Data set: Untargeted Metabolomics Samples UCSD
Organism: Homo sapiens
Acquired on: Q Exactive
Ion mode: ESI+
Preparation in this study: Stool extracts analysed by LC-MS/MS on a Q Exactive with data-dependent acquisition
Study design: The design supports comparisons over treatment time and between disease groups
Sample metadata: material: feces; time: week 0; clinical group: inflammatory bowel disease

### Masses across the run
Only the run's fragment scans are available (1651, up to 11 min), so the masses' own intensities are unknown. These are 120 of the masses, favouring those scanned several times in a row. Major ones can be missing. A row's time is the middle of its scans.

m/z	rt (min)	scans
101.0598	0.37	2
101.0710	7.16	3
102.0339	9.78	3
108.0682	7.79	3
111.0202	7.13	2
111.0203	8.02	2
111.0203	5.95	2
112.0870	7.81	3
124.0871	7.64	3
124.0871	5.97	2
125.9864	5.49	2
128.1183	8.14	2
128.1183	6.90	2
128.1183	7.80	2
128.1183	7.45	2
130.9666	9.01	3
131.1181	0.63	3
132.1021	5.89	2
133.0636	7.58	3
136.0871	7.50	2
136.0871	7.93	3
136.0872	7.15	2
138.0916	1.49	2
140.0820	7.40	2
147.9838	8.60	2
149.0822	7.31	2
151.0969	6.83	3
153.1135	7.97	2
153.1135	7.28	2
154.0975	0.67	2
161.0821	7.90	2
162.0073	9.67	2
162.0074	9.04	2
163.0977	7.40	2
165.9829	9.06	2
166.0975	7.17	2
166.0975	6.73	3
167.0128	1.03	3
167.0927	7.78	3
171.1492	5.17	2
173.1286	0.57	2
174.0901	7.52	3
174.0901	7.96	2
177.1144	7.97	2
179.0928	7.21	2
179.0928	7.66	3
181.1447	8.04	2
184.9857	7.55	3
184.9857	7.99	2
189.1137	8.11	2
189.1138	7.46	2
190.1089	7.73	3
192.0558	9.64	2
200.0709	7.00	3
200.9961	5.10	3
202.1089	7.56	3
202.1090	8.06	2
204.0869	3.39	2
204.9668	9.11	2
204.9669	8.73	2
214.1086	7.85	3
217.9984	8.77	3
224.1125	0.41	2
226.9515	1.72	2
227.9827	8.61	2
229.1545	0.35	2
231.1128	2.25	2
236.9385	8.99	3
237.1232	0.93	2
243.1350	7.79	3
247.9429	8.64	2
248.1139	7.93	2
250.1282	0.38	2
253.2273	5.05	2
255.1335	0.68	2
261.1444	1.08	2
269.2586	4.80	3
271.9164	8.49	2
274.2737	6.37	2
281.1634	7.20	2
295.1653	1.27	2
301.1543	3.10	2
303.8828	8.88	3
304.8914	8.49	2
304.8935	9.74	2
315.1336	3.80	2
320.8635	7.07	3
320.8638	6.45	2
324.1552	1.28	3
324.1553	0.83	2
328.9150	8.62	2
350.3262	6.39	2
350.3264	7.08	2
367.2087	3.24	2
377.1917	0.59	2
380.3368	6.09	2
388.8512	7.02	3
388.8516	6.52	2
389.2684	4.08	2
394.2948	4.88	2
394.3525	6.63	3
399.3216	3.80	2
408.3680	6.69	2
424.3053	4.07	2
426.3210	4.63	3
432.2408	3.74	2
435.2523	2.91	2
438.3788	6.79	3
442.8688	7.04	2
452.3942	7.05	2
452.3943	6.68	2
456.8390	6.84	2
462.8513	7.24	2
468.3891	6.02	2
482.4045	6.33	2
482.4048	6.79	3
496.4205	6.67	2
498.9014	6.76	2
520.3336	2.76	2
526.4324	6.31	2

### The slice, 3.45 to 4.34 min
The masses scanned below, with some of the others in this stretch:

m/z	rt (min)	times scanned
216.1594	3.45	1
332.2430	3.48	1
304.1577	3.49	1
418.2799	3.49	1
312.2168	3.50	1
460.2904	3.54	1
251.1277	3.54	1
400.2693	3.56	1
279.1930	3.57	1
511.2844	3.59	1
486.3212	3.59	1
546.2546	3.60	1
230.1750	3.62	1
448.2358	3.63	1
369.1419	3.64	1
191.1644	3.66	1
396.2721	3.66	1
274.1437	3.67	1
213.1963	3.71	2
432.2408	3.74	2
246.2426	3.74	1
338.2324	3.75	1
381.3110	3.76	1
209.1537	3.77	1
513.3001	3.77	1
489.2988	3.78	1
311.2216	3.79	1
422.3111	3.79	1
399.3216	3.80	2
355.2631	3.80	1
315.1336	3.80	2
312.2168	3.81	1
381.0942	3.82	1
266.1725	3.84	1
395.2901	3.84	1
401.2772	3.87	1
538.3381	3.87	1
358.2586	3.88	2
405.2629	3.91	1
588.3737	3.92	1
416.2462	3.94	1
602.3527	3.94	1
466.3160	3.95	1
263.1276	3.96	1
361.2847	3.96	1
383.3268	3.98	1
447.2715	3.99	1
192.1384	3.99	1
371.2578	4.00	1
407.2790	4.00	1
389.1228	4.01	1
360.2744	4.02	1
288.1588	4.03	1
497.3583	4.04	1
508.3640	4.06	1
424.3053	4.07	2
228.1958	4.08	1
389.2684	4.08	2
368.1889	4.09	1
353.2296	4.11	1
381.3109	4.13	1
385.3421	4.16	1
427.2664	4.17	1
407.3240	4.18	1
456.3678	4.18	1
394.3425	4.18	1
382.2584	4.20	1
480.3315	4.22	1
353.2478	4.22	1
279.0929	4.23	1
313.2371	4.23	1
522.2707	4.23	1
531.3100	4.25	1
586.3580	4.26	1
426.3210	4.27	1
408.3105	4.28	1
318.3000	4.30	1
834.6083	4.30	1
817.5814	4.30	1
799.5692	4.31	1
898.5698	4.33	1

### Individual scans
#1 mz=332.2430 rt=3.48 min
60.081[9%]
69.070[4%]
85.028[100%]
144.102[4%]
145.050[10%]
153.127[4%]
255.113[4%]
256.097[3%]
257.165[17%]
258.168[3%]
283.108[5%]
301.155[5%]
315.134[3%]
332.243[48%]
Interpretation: Lipid: CAR 10:0;O (C17H33NO5, [M+H]+).

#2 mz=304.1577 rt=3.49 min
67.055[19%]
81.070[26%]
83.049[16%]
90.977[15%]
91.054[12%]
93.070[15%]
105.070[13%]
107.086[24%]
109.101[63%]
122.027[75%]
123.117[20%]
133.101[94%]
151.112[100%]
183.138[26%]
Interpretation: C14H26NO4S+; most likely C14H25NO4S as [M+H]+. No structure assigned.

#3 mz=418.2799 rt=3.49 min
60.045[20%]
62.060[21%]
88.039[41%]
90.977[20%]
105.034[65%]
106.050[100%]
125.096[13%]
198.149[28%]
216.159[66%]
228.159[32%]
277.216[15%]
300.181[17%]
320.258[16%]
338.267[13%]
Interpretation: C21H40NO7+; most likely C21H39NO7 as [M+H]+. No structure assigned. Likely class: Carboxylic acids and derivatives.
Structure candidates for C21H39NO7 [M+H]+, most likely first: CC(C)CCCCC(CC(=O)NC(CO)C(=O)O)OC(=O)CC(O)CCC(C)C: 0.25; CCCCCCC(O)CC(=O)OC(CCCCCC)CC(=O)NC(CO)C(=O)O (in silico): 0.05; not listed: 0.70

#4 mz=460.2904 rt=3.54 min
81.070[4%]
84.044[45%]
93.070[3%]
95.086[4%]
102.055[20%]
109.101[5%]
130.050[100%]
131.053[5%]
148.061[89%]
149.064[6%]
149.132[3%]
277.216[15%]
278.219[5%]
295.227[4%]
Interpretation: C23H42NO8+; most likely C23H41NO8 as [M+H]+. No structure assigned. Likely class: Carboxylic acids and derivatives.

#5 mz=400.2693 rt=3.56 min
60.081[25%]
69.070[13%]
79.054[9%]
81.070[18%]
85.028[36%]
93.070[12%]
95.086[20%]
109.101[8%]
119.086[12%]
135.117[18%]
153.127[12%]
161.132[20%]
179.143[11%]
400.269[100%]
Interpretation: [M+H]+ of CAR 14:2;O2, C21H37NO6 (rule-based lipid annotation). Only the carbons, unsaturation and extra oxygens of the chain are known.

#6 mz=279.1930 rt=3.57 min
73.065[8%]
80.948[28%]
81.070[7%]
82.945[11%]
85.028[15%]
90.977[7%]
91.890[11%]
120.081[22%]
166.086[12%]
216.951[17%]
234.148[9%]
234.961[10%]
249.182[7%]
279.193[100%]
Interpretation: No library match. No formula scored well. Mass differences fit CH2O to 249.182. Fragments with one fitting formula: 85.028 C4H5O2+, 81.070 C6H9+, 73.065 C4H9O+.

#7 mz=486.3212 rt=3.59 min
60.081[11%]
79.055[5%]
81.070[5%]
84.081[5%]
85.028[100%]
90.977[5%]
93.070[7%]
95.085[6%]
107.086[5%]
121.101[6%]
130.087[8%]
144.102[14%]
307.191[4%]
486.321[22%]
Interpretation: Composition C29H44NO5+; not identified further.

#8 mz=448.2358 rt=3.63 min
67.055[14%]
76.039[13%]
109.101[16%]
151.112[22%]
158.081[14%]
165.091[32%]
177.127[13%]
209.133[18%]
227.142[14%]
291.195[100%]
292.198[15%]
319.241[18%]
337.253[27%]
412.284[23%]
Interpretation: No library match. No formula scored well. Fragments with one fitting formula: 158.081 C7H12NO3+, 151.112 C10H15O+, 109.101 C8H13+, 76.039 C2H6NO2+, 67.055 C5H7+.

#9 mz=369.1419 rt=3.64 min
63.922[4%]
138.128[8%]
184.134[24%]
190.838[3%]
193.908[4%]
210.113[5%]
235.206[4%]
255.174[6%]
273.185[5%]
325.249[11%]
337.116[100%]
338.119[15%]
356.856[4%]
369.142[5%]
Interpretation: C18H22N2NaO5+; most likely C18H22N2O5 as [M+Na]+. No structure assigned. This ion alone may not settle the call.

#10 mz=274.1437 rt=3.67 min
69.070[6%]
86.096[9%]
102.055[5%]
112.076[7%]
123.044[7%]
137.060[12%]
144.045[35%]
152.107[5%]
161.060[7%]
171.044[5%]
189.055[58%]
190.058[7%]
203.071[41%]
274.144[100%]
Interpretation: C16H20NO3+; most likely C16H19NO3 as [M+H]+. No structure assigned.
Structure candidates for C16H19NO3 [M+H]+, most likely first: O=C(C=CC=Cc1ccc(O)c(O)c1)N1CCCCC1: 0.48; not listed: 0.52

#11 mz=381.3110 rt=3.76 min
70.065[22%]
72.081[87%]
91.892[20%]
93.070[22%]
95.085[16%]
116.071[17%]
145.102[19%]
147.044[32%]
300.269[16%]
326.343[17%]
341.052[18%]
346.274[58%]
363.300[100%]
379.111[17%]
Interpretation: Composition C22H41N2O3+; not identified further.

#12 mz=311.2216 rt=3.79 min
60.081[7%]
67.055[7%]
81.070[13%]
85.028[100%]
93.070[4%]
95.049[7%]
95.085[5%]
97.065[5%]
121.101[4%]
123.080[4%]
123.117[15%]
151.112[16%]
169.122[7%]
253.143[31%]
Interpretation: Composition C18H31O4+; not identified further.

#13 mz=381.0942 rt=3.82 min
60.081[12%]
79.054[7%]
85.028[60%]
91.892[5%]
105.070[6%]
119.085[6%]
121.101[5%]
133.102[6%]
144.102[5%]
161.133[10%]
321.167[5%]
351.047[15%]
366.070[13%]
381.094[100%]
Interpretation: Ion formula probably C19H18NaO7+.

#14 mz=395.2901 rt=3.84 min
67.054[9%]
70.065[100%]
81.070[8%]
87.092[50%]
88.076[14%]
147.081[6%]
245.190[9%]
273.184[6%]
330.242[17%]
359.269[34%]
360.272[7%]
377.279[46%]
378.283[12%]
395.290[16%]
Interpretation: C22H39N2O4+; most likely C22H38N2O4 as [M+H]+. No structure assigned.

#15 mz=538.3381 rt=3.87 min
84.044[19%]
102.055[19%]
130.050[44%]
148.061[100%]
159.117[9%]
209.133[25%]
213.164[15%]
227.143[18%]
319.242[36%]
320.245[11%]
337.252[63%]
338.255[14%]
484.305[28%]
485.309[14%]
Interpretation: C29H47NO8, seen as [M+H]+. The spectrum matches Glu-CA, CC(CCC(=O)NC(CCC(=O)O)C(=O)O)C1CCC2C3C(O)CC4CC(O)CCC4(C)C3CC(O)C12C (MSI level 2).

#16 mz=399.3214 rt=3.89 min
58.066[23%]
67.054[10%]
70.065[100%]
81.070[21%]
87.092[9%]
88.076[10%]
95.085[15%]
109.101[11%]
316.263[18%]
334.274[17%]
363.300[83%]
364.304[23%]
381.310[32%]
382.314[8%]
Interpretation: C22H43N2O4+; most likely C22H42N2O4 as [M+H]+. No structure assigned.

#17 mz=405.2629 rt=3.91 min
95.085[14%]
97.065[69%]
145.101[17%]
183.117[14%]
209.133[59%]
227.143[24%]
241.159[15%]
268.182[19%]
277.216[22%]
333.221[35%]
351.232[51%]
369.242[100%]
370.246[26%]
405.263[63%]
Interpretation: [M+H]+ of C24H36O5; a weak lead is 7alpha,12alpha-dihydroxy-3-oxochol-4-en-24-oate, CC(CCC(=O)O)C1CCC2C3C(O)CC4=CC(=O)CCC4(C)C3CC(O)C12C or something close to it. Likely class: Steroids and steroid derivatives.
Structure candidates for C24H36O5 [M+H]+, most likely first: 7alpha,12alpha-dihydroxy-3-oxochol-4-en-24-oate, CC(CCC(=O)O)C1CCC2C3C(O)CC4=CC(=O)CCC4(C)C3CC(O)C12C: 0.36; 3alpha,12alpha-Dihydroxy-6-oxo-5beta-chol-7-en-24-oic Acid, CC(CCC(=O)O)C1CCC2C3=CC(=O)C4CC(O)CCC4(C)C3CC(O)C21C: 0.12; not listed: 0.52

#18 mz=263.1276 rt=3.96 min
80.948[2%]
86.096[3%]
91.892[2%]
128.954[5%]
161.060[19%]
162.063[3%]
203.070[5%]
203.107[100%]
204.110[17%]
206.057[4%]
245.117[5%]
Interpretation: C15H19O4+; most likely C15H18O4 as [M+H]+. No structure assigned.

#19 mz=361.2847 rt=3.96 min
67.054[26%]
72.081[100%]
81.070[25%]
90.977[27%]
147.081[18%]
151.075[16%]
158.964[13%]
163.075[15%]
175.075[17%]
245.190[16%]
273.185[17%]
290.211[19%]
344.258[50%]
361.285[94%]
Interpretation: C22H37N2O2+; most likely C22H36N2O2 as [M+H]+. No structure assigned.

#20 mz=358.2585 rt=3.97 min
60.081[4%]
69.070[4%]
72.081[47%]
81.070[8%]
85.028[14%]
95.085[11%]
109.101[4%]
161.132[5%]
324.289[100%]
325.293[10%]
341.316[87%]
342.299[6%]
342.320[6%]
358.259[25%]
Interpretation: Ion formula probably C19H36NO5+. Some main peaks are unassigned, so the spectrum may be mixed.

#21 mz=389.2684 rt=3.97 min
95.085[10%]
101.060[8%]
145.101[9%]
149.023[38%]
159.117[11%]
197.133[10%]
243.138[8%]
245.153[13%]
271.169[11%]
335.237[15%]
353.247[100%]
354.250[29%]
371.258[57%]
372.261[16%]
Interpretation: Composition C24H37O4+; not identified further. Likely class: Steroids and steroid derivatives.

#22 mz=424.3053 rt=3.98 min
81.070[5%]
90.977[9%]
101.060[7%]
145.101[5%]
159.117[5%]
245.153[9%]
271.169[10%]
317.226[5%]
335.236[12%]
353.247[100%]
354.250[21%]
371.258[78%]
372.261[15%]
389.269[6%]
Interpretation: Likely 3-Dehydrocholic acid, CC(CCC(=O)O)C1CCC2C3C(O)CC4CC(=O)CCC4(C)C3CC(O)C12C or a close isomer (C24H38O5, [M+NH4]+). Likely class: Steroids and steroid derivatives.
Structure candidates for C24H38O5 [M+NH4]+, most likely first: 3-Dehydrocholic acid, CC(CCC(=O)O)C1CCC2C3C(O)CC4CC(=O)CCC4(C)C3CC(O)C12C: 0.38; not listed: 0.62

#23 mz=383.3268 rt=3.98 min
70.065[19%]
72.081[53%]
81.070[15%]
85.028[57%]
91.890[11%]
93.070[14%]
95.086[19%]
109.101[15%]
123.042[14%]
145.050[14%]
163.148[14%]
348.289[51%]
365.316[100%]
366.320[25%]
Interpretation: C22H43N2O3+; most likely C22H42N2O3 as [M+H]+. No structure assigned.

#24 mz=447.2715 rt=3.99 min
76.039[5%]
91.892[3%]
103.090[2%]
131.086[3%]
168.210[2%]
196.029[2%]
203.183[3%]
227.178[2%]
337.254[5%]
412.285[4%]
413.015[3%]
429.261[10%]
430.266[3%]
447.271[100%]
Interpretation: Ion formula probably C24H40NaO6+.

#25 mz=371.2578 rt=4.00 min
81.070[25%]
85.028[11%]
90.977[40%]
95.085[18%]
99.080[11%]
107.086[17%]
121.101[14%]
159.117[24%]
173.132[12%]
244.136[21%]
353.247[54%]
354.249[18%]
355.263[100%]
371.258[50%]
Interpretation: Comes out with scan 22, and together they fit one molecule, C24H38O5, as [M+NH4]+ there and [M+H-2H2O]+ here. The ion is then C24H35O3+.
Structure candidates for C24H38O5 [M+H-2H2O]+, most likely first: CC(CCC(=O)O)C1CCC2C3C(O)CC4CC(O)CCC4(C)C3C=C(O)C12C: 0.17; not listed: 0.83

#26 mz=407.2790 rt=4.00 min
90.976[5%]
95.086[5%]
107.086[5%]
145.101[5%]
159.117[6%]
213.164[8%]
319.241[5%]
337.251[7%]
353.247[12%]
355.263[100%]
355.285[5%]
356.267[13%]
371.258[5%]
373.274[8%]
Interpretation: Composition C24H39O5+; not identified further.

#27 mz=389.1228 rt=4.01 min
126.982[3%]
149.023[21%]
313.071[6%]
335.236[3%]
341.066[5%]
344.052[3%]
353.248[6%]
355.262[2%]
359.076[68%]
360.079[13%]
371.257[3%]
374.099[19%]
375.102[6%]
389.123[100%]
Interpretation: C20H21O8+; most likely C20H20O8 as [M+H]+. No structure assigned. Likely class: Flavonoids.

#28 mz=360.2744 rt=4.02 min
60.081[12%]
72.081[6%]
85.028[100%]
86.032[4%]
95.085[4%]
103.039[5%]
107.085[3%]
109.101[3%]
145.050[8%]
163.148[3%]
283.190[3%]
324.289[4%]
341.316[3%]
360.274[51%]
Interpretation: Level 3: CAR 12:0;O | C19H37NO5 | [M+H]+.

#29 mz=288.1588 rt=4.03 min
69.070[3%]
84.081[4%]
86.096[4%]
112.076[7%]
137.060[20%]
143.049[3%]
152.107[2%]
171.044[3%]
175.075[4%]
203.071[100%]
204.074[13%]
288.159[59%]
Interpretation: Composition C17H22NO3+; not identified further.

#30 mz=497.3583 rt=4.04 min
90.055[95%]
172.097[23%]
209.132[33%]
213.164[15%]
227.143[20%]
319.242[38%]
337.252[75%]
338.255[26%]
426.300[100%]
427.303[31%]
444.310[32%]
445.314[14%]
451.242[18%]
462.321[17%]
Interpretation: Likely Ala-CA, CC(NC(=O)CCC(C)C1CCC2C3C(O)CC4CC(O)CCC4(C)C3CC(O)C12C)C(=O)O or a close isomer (C27H45NO6, [M+NH4]+). Likely class: Steroids and steroid derivatives.

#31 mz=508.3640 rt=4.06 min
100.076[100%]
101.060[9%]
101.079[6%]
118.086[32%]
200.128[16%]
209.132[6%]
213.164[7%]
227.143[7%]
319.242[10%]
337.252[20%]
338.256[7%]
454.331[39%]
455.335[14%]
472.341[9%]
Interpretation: Val-CA, CC(C)C(NC(=O)CCC(C)C1CCC2C3C(O)CC4CC(O)CCC4(C)C3CC(O)C12C)C(=O)O or a close isomer (C29H49NO6, [M+H]+). Likely class: Steroids and steroid derivatives.

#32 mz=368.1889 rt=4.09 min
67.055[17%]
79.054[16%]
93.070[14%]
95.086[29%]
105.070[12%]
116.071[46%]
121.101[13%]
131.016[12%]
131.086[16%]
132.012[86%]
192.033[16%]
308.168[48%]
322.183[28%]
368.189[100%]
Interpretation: C19H30NO4S+; most likely C19H29NO4S as [M+H]+. No structure assigned.

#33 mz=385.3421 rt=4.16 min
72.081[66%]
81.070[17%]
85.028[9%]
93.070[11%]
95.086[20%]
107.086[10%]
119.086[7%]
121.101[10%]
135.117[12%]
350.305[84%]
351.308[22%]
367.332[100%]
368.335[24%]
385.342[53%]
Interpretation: C22H45N2O3+; most likely C22H44N2O3 as [M+H]+. No structure assigned.

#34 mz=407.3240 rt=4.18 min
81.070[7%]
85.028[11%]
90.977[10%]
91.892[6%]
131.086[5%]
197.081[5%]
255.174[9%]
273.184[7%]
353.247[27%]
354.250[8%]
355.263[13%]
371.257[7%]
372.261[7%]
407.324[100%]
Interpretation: Appears at about the same time as scan 33, and the two masses fit one molecule, C22H44N2O3, as [M+H]+ there and [M+Na]+ here. The ion is then C22H44N2NaO3+.

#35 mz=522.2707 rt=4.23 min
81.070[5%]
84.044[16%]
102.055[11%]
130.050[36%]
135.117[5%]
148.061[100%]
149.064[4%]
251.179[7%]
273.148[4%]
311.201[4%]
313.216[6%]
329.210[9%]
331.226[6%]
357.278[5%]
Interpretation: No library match. Ranked ion formulas (unconfirmed): C27H40NO9+, score 0.29. Fragments with one fitting formula: 148.061 C5H10NO4+, 130.050 C5H8NO3+, 102.055 C4H8NO2+, 84.044 C4H6NO+. Often a marker: 84.044 (glutamate or glutamine fragment); isomers are possible.

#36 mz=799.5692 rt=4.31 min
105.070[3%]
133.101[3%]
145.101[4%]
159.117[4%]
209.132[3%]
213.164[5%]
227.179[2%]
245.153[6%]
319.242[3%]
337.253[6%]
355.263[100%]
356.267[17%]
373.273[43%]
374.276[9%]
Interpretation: Ion formula probably C48H79O9+. This ion alone may not settle the call.

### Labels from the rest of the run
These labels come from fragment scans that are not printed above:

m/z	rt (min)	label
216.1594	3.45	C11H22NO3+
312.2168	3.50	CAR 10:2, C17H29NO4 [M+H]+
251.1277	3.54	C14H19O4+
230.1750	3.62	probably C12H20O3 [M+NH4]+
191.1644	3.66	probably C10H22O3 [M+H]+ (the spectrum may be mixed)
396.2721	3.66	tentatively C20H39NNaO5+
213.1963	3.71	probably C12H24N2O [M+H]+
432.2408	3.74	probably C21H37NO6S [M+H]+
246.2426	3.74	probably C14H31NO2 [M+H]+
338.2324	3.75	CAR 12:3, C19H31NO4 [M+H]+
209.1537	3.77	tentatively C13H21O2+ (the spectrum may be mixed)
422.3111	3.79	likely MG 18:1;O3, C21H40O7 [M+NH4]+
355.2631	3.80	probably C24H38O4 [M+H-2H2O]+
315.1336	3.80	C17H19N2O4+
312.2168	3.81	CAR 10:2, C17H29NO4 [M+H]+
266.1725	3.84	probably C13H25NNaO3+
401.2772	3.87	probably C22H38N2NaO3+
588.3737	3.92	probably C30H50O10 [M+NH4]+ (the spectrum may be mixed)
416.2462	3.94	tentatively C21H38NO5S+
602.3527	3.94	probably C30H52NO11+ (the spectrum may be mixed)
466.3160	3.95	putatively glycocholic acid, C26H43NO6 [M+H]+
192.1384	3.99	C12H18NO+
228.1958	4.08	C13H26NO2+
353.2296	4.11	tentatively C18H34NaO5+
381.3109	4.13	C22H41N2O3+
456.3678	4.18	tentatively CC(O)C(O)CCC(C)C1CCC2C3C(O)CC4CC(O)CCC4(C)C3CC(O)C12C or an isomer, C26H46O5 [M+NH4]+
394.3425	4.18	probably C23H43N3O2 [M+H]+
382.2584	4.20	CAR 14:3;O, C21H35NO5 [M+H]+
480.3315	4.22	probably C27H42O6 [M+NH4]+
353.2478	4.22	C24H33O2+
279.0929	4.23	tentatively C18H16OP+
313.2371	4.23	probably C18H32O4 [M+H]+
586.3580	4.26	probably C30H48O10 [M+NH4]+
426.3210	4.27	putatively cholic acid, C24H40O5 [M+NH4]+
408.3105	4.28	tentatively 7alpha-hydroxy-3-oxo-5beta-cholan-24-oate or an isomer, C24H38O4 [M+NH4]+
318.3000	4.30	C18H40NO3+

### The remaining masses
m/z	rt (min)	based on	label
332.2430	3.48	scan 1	CAR 10:0;O, C17H33NO5 [M+H]+
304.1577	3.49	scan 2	probably C14H25NO4S [M+H]+
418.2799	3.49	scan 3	probably C21H39NO7 [M+H]+
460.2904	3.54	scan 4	probably C23H41NO8 [M+H]+
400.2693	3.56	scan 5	CAR 14:2;O2, C21H37NO6 [M+H]+
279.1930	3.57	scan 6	no label
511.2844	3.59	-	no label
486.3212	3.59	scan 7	C29H44NO5+
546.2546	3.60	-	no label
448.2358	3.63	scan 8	no label
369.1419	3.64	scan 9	probably C18H22N2O5 [M+Na]+
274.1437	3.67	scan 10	probably C16H19NO3 [M+H]+
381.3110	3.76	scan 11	C22H41N2O3+
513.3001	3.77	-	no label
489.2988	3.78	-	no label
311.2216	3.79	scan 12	C18H31O4+
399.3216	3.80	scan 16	probably C22H42N2O4 [M+H]+
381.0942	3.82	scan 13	tentatively C19H18NaO7+
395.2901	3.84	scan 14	probably C22H38N2O4 [M+H]+
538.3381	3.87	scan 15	putatively Glu-CA, C29H47NO8 [M+H]+
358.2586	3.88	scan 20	tentatively C19H36NO5+ (the spectrum may be mixed)
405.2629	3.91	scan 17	tentatively 7alpha,12alpha-dihydroxy-3-oxochol-4-en-24-oate or an isomer, C24H36O5 [M+H]+
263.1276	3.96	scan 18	probably C15H18O4 [M+H]+
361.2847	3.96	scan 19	probably C22H36N2O2 [M+H]+
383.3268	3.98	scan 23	probably C22H42N2O3 [M+H]+
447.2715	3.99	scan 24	tentatively C24H40NaO6+
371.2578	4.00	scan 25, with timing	probably [M+H-2H2O]+ of the molecule that gives 424.3053 (likely 3-Dehydrocholic acid or an isomer)
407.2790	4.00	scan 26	probably C24H39O5+
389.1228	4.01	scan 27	probably C20H20O8 [M+H]+
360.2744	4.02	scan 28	CAR 12:0;O, C19H37NO5 [M+H]+
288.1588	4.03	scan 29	C17H22NO3+
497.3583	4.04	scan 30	likely Ala-CA or an isomer, C27H45NO6 [M+NH4]+
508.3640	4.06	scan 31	Val-CA or an isomer, C29H49NO6 [M+H]+
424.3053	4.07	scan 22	likely 3-Dehydrocholic acid or an isomer, C24H38O5 [M+NH4]+
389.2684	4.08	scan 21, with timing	probably [M+H-H2O]+ of the molecule that gives 424.3053 (likely 3-Dehydrocholic acid or an isomer)
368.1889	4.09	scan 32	probably C19H29NO4S [M+H]+
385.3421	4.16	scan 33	probably C22H44N2O3 [M+H]+
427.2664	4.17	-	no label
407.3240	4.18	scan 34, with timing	probably [M+Na]+ of the molecule that gives 385.3421 (C22H44N2O3)
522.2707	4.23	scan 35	no label
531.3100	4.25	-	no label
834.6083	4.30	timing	probably [2M+NH4]+ of the molecule that gives 426.3210 (putatively cholic acid)
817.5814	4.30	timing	probably [2M+H]+ of the molecule that gives 426.3210 (putatively cholic acid)
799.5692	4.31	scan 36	tentatively C48H79O9+
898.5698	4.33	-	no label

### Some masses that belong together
- At 4.07 min, 3 masses probably come from one molecule, likely 3-Dehydrocholic acid or an isomer (C24H38O5): 424.3053 [M+NH4]+, 389.2684 [M+H-H2O]+ and 371.2578 [M+H-2H2O]+.
- At 4.16 min, 2 masses probably come from one molecule, C22H44N2O3: 385.3421 [M+H]+ and 407.3240 [M+Na]+.
- At 4.27 min, 3 masses probably come from one molecule, putatively cholic acid (C24H40O5): 426.3210 [M+NH4]+, 817.5814 [2M+H]+ and 834.6083 [2M+NH4]+.